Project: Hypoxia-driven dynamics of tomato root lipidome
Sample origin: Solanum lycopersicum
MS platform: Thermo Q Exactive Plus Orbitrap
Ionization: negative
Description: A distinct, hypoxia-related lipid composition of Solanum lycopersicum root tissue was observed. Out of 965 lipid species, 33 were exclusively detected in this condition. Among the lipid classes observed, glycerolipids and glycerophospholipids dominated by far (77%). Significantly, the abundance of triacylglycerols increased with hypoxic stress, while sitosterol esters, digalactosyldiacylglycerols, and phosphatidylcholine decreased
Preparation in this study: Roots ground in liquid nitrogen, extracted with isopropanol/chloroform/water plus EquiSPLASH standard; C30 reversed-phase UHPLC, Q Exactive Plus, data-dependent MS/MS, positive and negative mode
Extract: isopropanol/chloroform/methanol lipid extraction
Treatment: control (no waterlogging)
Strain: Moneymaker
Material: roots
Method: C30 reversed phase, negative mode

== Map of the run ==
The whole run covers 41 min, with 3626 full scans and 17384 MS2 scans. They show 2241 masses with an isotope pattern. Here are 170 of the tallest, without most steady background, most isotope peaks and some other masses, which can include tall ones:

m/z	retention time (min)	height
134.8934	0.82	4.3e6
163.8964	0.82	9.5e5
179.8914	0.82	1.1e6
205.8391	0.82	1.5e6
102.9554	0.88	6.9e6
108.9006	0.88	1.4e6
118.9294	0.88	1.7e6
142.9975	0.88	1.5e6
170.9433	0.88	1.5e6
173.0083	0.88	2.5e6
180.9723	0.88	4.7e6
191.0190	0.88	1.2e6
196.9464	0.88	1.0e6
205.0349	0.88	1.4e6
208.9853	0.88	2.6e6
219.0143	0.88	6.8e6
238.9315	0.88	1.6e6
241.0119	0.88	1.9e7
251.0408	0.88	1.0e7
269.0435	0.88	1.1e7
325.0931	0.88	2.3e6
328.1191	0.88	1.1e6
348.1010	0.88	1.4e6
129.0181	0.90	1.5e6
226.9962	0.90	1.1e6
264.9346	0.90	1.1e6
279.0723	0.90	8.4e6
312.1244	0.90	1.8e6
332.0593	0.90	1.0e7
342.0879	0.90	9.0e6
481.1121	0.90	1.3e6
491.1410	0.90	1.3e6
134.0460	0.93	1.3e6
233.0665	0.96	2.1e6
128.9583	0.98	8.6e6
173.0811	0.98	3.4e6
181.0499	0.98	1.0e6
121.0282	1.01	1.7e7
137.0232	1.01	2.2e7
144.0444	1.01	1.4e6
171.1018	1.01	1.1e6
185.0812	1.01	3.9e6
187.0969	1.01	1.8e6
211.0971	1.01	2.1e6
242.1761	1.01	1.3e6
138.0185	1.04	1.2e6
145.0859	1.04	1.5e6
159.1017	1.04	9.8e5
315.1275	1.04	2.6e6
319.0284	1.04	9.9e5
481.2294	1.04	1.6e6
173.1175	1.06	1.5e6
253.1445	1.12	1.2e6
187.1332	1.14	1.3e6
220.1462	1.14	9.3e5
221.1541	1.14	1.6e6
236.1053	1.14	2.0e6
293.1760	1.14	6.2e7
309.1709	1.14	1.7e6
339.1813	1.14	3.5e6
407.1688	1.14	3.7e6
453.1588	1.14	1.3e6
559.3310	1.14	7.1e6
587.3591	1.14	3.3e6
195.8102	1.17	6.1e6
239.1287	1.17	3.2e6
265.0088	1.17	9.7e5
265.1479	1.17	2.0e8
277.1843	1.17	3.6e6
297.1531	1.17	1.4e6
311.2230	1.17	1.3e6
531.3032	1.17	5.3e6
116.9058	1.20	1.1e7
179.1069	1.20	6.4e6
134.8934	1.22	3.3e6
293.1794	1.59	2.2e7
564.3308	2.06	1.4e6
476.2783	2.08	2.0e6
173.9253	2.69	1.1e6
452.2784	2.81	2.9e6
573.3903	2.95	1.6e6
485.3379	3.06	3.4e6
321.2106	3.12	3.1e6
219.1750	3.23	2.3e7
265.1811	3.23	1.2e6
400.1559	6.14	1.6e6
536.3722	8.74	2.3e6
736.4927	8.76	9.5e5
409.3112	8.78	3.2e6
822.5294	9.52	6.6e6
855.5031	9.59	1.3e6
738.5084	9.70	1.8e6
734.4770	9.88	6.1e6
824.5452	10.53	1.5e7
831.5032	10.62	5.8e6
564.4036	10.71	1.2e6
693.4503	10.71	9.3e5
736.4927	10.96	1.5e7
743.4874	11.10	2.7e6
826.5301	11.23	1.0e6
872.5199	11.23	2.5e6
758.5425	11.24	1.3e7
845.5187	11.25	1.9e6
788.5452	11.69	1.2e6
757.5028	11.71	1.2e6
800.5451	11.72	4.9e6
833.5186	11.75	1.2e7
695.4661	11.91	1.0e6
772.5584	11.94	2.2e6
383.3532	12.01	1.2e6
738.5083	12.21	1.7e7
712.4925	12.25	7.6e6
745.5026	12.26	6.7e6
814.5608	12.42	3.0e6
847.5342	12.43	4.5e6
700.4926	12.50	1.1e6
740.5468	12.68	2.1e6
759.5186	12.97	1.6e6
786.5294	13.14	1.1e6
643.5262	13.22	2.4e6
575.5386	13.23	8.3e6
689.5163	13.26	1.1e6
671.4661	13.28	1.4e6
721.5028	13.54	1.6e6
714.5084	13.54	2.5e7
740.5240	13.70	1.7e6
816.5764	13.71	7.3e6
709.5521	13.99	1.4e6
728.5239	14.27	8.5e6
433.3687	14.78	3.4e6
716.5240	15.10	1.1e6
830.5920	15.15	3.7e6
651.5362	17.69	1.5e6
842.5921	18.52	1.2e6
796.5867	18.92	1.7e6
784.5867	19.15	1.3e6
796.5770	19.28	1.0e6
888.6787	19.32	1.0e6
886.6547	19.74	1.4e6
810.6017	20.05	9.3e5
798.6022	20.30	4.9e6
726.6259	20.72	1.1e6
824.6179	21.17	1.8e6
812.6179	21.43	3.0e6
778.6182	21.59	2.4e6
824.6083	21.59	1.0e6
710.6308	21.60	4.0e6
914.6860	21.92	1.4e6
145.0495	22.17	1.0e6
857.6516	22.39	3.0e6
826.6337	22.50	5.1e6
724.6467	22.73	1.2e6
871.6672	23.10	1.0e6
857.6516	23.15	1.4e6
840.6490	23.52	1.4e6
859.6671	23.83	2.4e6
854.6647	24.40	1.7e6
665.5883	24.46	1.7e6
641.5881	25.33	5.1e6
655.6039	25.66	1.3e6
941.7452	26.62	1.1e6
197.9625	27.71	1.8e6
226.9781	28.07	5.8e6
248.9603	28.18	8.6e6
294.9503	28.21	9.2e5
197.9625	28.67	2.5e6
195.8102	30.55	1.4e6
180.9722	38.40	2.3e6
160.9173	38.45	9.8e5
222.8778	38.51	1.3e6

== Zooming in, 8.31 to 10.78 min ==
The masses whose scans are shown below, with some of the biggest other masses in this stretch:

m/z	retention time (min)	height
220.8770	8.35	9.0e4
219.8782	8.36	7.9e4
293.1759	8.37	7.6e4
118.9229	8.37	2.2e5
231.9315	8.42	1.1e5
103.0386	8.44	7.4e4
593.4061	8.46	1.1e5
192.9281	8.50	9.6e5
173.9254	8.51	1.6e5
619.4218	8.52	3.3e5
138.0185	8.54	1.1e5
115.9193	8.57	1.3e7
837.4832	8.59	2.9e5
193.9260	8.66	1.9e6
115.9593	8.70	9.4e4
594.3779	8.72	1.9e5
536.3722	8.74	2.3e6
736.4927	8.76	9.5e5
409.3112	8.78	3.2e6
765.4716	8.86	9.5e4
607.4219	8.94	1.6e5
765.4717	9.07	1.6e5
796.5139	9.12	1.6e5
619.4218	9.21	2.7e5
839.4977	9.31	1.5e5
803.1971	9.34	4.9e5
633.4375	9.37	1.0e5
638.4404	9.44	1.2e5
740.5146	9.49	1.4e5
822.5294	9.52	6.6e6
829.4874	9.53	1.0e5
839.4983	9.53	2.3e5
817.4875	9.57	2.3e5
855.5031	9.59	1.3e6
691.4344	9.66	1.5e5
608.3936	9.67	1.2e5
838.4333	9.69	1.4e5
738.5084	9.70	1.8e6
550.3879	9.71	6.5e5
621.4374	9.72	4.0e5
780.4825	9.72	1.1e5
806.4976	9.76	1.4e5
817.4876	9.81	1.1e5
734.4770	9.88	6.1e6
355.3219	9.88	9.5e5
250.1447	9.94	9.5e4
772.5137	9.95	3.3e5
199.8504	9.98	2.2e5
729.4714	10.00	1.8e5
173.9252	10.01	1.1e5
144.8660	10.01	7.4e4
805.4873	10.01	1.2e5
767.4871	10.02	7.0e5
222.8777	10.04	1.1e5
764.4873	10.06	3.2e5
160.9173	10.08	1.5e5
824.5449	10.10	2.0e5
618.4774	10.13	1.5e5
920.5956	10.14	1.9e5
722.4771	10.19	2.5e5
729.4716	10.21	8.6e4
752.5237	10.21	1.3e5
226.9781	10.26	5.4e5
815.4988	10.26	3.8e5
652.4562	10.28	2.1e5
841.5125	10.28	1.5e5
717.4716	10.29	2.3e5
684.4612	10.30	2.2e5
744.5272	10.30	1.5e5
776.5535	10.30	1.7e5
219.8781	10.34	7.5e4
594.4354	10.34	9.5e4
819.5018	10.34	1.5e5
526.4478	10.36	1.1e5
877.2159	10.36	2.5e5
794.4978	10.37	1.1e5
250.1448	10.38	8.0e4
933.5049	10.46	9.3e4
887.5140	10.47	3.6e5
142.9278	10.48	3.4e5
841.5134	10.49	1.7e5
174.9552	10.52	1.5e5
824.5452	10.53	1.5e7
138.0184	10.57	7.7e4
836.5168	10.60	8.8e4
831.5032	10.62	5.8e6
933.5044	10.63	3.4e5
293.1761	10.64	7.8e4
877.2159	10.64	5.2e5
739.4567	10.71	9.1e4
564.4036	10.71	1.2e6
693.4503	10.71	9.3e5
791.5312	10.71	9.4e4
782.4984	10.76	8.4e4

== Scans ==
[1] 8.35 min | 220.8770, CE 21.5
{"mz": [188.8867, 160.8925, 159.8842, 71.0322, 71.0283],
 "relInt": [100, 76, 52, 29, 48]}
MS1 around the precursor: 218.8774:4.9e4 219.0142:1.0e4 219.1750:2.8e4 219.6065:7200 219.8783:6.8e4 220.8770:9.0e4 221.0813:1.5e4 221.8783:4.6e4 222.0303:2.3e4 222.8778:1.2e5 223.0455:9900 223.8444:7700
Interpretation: Reads as inorganic or metal-containing ion. Estimated probability 0.80.

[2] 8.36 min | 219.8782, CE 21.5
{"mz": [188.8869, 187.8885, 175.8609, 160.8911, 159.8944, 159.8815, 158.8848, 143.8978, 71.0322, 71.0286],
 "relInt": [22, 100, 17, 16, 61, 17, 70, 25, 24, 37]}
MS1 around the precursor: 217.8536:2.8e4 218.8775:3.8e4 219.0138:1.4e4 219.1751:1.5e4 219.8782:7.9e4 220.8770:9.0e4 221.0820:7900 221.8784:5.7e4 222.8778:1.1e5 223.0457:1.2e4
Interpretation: Reads as inorganic or metal-containing ion. Estimated probability 0.80.

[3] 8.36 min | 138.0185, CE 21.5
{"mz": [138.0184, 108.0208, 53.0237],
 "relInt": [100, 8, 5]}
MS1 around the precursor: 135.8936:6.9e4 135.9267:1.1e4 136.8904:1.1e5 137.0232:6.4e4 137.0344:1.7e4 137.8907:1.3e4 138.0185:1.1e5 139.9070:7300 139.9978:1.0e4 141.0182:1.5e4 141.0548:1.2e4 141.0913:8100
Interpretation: Reads as inorganic or metal-containing ion. This scan alone may not settle the call. Estimated probability 0.78.

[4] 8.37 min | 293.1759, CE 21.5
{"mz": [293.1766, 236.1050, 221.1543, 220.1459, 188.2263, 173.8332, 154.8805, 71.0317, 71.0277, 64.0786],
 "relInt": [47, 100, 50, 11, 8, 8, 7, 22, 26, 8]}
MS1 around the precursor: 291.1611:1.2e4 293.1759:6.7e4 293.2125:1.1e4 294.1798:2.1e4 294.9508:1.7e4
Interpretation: Ion C17H25O4-, likely [M-H]- of C17H26O4; structure open. This scan alone may not settle the call. Estimated probability 0.92.
Peaks:
- 220.1459: C14H20O2-•
- 221.1543: C14H21O2- (C3H4O2 lost)
- 236.1050: C13H16O4-•
- 293.1766: precursor

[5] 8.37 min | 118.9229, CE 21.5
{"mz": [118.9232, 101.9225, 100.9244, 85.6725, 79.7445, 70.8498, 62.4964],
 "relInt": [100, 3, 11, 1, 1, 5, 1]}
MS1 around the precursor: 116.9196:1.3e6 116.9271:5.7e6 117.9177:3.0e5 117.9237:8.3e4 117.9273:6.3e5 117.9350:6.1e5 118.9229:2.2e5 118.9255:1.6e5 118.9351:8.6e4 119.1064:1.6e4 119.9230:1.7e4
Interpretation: Reads as inorganic or metal-containing ion. This scan alone may not settle the call. Estimated probability 0.78. The spectrum may be mixed.

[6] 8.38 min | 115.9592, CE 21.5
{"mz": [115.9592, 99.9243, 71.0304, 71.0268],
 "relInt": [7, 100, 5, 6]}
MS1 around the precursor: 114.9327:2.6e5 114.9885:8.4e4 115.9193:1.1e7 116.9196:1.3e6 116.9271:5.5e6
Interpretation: Reads as inorganic or metal-containing ion. This scan alone may not settle the call. Estimated probability 0.78. The spectrum may be mixed.

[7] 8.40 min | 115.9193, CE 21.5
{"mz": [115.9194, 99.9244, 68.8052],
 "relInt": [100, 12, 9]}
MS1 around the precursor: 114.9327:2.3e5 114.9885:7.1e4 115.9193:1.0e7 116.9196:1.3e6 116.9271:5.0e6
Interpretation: Reads as inorganic or metal-containing ion. This scan alone may not settle the call. Estimated probability 0.78.

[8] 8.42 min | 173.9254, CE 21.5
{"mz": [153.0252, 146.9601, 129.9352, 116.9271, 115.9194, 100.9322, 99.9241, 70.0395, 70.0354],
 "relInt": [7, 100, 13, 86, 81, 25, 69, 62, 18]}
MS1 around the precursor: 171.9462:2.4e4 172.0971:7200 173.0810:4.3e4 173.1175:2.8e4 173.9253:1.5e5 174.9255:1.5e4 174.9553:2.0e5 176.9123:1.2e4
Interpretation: Reads as inorganic or metal-containing ion. Estimated probability 0.80.

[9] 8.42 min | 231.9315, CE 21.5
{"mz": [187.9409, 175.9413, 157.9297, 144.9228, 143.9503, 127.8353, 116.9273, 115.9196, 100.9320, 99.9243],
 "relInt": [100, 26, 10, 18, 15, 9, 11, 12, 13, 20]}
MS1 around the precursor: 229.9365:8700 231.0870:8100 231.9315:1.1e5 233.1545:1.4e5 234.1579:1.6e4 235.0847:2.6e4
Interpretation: Reads as inorganic or metal-containing ion. Estimated probability 0.80.

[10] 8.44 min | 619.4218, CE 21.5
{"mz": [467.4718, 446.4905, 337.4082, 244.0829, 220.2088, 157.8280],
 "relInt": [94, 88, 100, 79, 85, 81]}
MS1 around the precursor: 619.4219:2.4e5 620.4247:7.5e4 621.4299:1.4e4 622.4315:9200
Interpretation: Ion formula probably C36H59O8-. This scan alone may not settle the call. Much of the strong signal is not assigned to this ion.

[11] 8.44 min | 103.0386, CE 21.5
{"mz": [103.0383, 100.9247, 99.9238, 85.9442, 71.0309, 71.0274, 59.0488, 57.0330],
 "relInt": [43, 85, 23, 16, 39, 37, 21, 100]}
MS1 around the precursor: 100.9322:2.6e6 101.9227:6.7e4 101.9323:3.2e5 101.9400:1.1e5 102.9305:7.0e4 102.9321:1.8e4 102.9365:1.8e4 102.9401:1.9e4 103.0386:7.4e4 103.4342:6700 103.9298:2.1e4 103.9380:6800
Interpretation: Losses from the precursor: CH2O2 to 57.0330. Formula: undetermined. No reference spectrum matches. The spectrum may be mixed.

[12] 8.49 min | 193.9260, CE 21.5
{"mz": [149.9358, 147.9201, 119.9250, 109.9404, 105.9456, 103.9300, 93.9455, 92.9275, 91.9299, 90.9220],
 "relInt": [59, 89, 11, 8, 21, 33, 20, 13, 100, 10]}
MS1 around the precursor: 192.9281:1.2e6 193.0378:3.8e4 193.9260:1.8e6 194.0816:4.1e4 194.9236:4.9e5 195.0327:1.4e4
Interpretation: Reads as inorganic or metal-containing ion. Estimated probability 0.80.

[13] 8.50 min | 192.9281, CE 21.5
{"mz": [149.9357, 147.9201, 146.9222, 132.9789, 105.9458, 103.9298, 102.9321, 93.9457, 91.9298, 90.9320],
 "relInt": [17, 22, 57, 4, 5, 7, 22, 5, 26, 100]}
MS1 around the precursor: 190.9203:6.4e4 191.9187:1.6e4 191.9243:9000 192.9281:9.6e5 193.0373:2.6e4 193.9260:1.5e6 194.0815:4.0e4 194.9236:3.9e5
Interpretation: Reads as inorganic or metal-containing ion. Estimated probability 0.80.

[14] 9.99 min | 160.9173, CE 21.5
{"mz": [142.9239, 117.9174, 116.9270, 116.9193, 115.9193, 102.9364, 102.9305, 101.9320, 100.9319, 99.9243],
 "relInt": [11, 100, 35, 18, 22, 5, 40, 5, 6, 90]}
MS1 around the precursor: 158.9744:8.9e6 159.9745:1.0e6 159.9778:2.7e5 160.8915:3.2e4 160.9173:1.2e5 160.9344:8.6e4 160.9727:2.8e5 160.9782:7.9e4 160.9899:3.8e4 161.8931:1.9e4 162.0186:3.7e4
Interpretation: Reads as inorganic or metal-containing ion. Estimated probability 0.80. The spectrum may be mixed.

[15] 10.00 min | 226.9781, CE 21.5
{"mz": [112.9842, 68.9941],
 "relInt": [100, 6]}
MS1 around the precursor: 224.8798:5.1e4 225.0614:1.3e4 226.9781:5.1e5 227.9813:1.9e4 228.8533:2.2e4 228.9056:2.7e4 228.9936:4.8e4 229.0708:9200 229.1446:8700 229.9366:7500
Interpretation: Reads as inorganic or metal-containing ion. Estimated probability 0.65.

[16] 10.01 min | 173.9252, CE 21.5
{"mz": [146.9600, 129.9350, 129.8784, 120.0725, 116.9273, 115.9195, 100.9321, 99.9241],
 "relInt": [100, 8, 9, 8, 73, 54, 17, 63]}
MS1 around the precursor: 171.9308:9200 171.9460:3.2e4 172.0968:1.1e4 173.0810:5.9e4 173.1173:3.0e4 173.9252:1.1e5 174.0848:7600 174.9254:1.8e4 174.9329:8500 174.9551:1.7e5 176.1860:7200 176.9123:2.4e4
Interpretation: Reads as inorganic or metal-containing ion. Estimated probability 0.80.

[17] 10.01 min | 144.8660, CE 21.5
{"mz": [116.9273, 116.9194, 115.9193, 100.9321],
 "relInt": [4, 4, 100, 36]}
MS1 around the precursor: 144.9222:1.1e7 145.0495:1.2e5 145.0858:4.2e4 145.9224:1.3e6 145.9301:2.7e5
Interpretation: Reads as inorganic or metal-containing ion. Estimated probability 0.80. The spectrum may be mixed.

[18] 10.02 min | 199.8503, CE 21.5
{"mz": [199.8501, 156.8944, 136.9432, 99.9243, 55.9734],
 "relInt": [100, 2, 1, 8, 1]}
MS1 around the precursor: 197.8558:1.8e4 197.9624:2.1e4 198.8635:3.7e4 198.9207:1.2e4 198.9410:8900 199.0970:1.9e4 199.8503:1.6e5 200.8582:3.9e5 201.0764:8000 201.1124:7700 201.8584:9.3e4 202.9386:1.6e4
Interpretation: Reads as inorganic or metal-containing ion. Estimated probability 0.65.

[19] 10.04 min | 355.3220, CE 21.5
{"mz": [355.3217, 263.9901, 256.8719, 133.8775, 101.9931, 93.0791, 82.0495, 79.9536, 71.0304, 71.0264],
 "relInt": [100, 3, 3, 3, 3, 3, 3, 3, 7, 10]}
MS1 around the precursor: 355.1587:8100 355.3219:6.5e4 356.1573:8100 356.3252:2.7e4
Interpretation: The ion is C22H43O3-. This scan alone may not settle the call.

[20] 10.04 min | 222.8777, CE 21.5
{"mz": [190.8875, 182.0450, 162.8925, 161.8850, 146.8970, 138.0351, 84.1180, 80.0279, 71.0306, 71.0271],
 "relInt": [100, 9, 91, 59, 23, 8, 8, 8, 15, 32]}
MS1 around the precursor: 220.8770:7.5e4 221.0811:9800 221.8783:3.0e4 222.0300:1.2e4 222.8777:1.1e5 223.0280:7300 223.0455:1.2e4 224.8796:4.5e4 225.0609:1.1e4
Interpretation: Reads as inorganic or metal-containing ion. Estimated probability 0.80.

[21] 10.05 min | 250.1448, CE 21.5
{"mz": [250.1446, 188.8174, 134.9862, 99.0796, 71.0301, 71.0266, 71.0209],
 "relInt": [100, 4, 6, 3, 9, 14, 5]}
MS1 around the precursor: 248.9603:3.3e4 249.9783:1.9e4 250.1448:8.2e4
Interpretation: Reads as inorganic or metal-containing ion. This scan alone may not settle the call. Estimated probability 0.78.

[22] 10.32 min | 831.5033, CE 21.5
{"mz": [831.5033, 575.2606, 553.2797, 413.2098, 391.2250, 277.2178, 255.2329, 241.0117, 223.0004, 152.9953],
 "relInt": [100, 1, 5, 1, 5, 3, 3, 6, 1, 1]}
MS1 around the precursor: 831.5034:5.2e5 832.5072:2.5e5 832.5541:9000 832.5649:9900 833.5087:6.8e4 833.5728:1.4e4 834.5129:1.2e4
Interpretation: Fragments are those of a phosphatidylinositol. Mass fits PI 16:0_18:3, C43H77O13P, as [M-H]-.
Peaks:
- 152.9953: C3H6O5P-
- 223.0004: C6H8O7P-
- 241.0117: C6H10O8P-
- 255.2329: C16H31O2-
- 277.2178: C18H29O2-
- 391.2250: C19H36O6P-
- 413.2098: C21H34O6P-
- 553.2797: C25H46O11P-
- 831.5033: precursor

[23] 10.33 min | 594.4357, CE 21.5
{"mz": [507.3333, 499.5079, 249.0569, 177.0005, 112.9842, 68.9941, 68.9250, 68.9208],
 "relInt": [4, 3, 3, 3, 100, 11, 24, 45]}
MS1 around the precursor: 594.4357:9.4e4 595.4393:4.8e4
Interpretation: Ion formula probably C32H61NNaO7-. Another ion of the same compound would help confirm this.

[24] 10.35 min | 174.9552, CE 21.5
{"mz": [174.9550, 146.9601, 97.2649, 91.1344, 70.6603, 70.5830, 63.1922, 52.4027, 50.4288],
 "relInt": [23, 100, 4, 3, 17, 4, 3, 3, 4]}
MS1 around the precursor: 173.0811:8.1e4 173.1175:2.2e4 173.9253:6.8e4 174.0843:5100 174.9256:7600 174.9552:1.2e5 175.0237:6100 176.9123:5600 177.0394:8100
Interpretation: Reads as inorganic or metal-containing ion. This scan alone may not settle the call. Estimated probability 0.78.

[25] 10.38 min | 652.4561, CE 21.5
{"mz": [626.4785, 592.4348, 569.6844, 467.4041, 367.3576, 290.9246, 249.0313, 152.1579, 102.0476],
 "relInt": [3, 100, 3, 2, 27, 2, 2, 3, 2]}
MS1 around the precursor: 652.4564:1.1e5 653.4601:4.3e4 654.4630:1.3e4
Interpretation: lysophosphatidylcholine; LPC 24:0; C32H66NO7P; [M+HCOO]-.
Peaks:
- 367.3576: C24H47O2-
- 592.4348: C31H63NO7P- (C2H4O2 lost)

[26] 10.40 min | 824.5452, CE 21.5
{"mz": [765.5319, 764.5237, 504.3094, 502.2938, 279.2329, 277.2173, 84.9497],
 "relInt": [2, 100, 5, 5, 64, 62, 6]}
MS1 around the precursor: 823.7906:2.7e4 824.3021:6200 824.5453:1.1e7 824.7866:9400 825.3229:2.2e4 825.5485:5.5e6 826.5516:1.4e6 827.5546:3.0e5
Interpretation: Lipid: PC 18:2_18:3 (C44H78NO8P, [M+HCOO]-). Chain lengths come from the fragments; sn-positions and double-bond positions are open.
Peaks:
- 277.2173: C18H29O2-
- 279.2329: C18H31O2-
- 502.2938: C25H45NO7P-
- 504.3094: C25H47NO7P-
- 764.5237: C43H75NO8P- (C2H4O2 lost)

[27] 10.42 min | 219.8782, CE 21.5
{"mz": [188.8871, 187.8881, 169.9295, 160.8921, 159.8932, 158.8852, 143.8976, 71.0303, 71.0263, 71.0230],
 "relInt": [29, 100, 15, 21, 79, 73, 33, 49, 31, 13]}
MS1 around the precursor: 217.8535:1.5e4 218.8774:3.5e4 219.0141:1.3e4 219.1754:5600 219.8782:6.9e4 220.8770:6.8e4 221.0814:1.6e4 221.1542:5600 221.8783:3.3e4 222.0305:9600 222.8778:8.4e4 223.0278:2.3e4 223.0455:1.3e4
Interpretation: Reads as inorganic or metal-containing ion. Estimated probability 0.80.

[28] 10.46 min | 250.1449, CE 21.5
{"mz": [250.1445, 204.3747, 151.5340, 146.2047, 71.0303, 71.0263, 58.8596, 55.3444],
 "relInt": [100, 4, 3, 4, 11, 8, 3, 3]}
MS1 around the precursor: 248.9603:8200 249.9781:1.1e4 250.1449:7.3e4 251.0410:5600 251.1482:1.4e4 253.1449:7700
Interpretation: Reads as inorganic or metal-containing ion. This scan alone may not settle the call. Estimated probability 0.78.

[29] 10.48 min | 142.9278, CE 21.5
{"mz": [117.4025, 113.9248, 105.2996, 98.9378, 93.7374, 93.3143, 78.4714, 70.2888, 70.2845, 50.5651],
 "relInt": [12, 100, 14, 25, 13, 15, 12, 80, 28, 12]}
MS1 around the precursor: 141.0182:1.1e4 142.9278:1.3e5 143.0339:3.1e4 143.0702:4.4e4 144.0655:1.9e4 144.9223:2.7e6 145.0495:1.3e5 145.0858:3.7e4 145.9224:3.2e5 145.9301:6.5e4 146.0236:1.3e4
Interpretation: Reads as inorganic or metal-containing ion. This scan alone may not settle the call. Estimated probability 0.78.

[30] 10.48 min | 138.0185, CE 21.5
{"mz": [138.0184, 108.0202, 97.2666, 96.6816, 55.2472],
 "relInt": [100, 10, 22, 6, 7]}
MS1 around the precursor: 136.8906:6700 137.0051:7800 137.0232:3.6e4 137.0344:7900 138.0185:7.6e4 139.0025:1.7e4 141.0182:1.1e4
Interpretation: Reads as inorganic or metal-containing ion. This scan alone may not settle the call. Estimated probability 0.78.

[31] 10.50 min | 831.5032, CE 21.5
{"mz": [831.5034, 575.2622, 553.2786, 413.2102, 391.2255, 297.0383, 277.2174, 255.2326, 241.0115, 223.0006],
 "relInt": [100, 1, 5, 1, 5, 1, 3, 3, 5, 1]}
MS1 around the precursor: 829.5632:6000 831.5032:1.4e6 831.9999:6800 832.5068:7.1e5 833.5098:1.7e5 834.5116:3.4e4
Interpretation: Fragments are those of a phosphatidylinositol. Mass fits PI 16:0_18:3, C43H77O13P, as [M-H]-.
Peaks:
- 223.0006: C6H8O7P-
- 241.0115: C6H10O8P-
- 255.2326: C16H31O2-
- 277.2174: C18H29O2-
- 297.0383: C9H14O9P-
- 391.2255: C19H36O6P-
- 413.2102: C21H34O6P-
- 553.2786: C25H46O11P-
- 575.2622: C27H44O11P-
- 831.5034: precursor

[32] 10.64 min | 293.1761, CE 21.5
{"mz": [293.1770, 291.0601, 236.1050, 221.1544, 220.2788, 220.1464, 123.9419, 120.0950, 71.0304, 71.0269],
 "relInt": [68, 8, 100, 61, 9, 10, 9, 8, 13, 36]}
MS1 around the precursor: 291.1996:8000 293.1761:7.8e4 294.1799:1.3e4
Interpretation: Ion C17H25O4-, likely [M-H]- of C17H26O4; structure open. Estimated probability 0.80.
Peaks:
- 220.1464: C14H20O2-•
- 221.1544: C14H21O2- (C3H4O2 lost)
- 236.1050: C13H16O4-•
- 293.1770: precursor

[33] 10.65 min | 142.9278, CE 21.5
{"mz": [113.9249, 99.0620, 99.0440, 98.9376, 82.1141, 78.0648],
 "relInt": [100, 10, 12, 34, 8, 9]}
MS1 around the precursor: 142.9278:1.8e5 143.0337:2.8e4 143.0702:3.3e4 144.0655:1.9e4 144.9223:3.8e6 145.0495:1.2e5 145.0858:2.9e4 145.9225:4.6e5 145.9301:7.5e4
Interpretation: Reads as inorganic or metal-containing ion. Estimated probability 0.80.

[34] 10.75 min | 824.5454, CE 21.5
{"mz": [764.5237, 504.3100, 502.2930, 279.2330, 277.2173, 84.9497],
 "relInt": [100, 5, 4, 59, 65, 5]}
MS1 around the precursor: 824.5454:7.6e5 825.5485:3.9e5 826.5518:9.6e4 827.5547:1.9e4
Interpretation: Lipid: PC 18:2_18:3 (C44H78NO8P, [M+HCOO]-).
Peaks:
- 277.2173: C18H29O2-
- 279.2330: C18H31O2-
- 502.2930: C25H45NO7P-
- 504.3100: C25H47NO7P-
- 764.5237: C43H75NO8P- (C2H4O2 lost)

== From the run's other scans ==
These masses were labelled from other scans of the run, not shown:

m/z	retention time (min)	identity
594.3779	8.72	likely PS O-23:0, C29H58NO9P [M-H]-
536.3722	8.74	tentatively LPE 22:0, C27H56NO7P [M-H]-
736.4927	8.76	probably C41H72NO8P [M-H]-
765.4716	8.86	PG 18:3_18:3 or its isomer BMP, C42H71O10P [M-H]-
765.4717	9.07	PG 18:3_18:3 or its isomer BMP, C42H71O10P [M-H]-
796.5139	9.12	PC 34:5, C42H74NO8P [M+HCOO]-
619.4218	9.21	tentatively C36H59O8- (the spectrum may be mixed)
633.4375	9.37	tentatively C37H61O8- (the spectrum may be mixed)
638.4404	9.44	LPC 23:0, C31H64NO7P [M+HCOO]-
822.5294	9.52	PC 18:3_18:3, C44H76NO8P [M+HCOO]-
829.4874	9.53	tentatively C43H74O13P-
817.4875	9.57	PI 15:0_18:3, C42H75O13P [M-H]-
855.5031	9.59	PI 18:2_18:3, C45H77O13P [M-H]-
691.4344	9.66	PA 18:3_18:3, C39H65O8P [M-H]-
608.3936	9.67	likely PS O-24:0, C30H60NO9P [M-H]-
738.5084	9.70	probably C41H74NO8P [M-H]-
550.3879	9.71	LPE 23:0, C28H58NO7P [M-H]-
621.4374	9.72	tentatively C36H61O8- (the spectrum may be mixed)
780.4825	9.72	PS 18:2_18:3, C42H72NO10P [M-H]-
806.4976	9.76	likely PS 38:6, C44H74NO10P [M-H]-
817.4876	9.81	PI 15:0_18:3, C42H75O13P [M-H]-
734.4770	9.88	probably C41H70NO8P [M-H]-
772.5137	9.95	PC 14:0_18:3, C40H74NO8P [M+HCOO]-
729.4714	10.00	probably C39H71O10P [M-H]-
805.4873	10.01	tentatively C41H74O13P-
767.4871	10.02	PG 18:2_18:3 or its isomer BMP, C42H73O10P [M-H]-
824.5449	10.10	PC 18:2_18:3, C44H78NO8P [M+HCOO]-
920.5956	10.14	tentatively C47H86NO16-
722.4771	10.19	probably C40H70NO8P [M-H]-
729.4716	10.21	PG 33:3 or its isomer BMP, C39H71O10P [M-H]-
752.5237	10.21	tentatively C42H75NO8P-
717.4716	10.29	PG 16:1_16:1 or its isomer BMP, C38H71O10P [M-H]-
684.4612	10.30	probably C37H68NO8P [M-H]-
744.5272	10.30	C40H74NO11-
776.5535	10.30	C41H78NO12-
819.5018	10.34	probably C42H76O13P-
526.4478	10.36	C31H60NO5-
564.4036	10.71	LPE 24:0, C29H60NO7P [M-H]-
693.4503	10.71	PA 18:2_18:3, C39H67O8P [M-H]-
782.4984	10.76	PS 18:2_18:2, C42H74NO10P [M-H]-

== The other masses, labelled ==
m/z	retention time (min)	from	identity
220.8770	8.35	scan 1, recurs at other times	probably an inorganic or metal-containing ion (perhaps background, or a peak's tail)
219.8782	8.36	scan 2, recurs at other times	probably an inorganic or metal-containing ion (perhaps background, or a peak's tail)
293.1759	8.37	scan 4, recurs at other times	probably C17H26O4 [M-H]- (perhaps background, or a peak's tail)
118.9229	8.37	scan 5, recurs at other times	probably an inorganic or metal-containing ion (perhaps background, or a peak's tail)
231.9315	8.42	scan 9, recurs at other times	probably an inorganic or metal-containing ion (perhaps background, or a peak's tail)
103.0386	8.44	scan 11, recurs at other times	no label (perhaps background, or a peak's tail)
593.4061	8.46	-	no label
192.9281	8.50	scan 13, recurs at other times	probably an inorganic or metal-containing ion (perhaps background, or a peak's tail)
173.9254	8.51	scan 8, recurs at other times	probably an inorganic or metal-containing ion (perhaps background, or a peak's tail)
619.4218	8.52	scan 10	tentatively C36H59O8- (the spectrum may be mixed)
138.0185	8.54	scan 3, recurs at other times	probably an inorganic or metal-containing ion (perhaps background, or a peak's tail)
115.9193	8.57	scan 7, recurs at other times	probably an inorganic or metal-containing ion (perhaps background, or a peak's tail)
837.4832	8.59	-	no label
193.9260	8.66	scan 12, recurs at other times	probably an inorganic or metal-containing ion (perhaps background, or a peak's tail)
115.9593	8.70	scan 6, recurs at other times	probably an inorganic or metal-containing ion (perhaps background, or a peak's tail)
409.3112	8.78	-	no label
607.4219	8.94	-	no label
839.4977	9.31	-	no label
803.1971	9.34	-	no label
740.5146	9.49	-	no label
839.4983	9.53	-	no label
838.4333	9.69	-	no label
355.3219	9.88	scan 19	probably C22H43O3-
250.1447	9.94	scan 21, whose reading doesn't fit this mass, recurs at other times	no label (perhaps background, or a peak's tail)
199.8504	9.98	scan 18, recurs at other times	probably an inorganic or metal-containing ion (perhaps background, or a peak's tail)
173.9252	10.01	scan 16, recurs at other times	probably an inorganic or metal-containing ion (perhaps background, or a peak's tail)
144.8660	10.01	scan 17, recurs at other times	probably an inorganic or metal-containing ion (perhaps background, or a peak's tail)
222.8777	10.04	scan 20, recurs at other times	probably an inorganic or metal-containing ion (perhaps background, or a peak's tail)
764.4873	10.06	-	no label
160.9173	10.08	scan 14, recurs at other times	probably an inorganic or metal-containing ion (perhaps background, or a peak's tail)
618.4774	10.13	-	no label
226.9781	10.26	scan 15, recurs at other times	probably an inorganic or metal-containing ion (perhaps background, or a peak's tail)
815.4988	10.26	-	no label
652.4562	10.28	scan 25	LPC 24:0, C32H66NO7P [M+HCOO]-
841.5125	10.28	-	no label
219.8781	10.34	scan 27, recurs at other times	probably an inorganic or metal-containing ion (perhaps background, or a peak's tail)
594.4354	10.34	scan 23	tentatively C32H61NNaO7-
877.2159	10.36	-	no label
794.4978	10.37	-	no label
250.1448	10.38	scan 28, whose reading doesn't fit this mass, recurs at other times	no label (perhaps background, or a peak's tail)
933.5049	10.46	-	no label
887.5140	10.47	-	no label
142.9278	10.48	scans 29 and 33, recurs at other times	probably an inorganic or metal-containing ion (perhaps background, or a peak's tail)
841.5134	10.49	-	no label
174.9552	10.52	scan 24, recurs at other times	probably an inorganic or metal-containing ion (perhaps background, or a peak's tail)
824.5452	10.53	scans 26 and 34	PC 18:2_18:3, C44H78NO8P [M+HCOO]-
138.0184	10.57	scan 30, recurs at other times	probably an inorganic or metal-containing ion (perhaps background, or a peak's tail)
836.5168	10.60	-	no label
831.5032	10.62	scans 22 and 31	PI 16:0_18:3, C43H77O13P [M-H]-
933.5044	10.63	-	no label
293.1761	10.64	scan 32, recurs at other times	probably C17H26O4 [M-H]- (perhaps background, or a peak's tail)
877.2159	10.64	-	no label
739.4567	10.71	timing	probably [M+HCOO]- of the molecule that gives 693.4503 (PA 18:2_18:3)
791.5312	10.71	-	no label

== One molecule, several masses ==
- At 10.71 min, 2 masses probably come from one molecule, PA 18:2_18:3 (C39H67O8P): 693.4503 [M-H]- and 739.4567 [M+HCOO]-.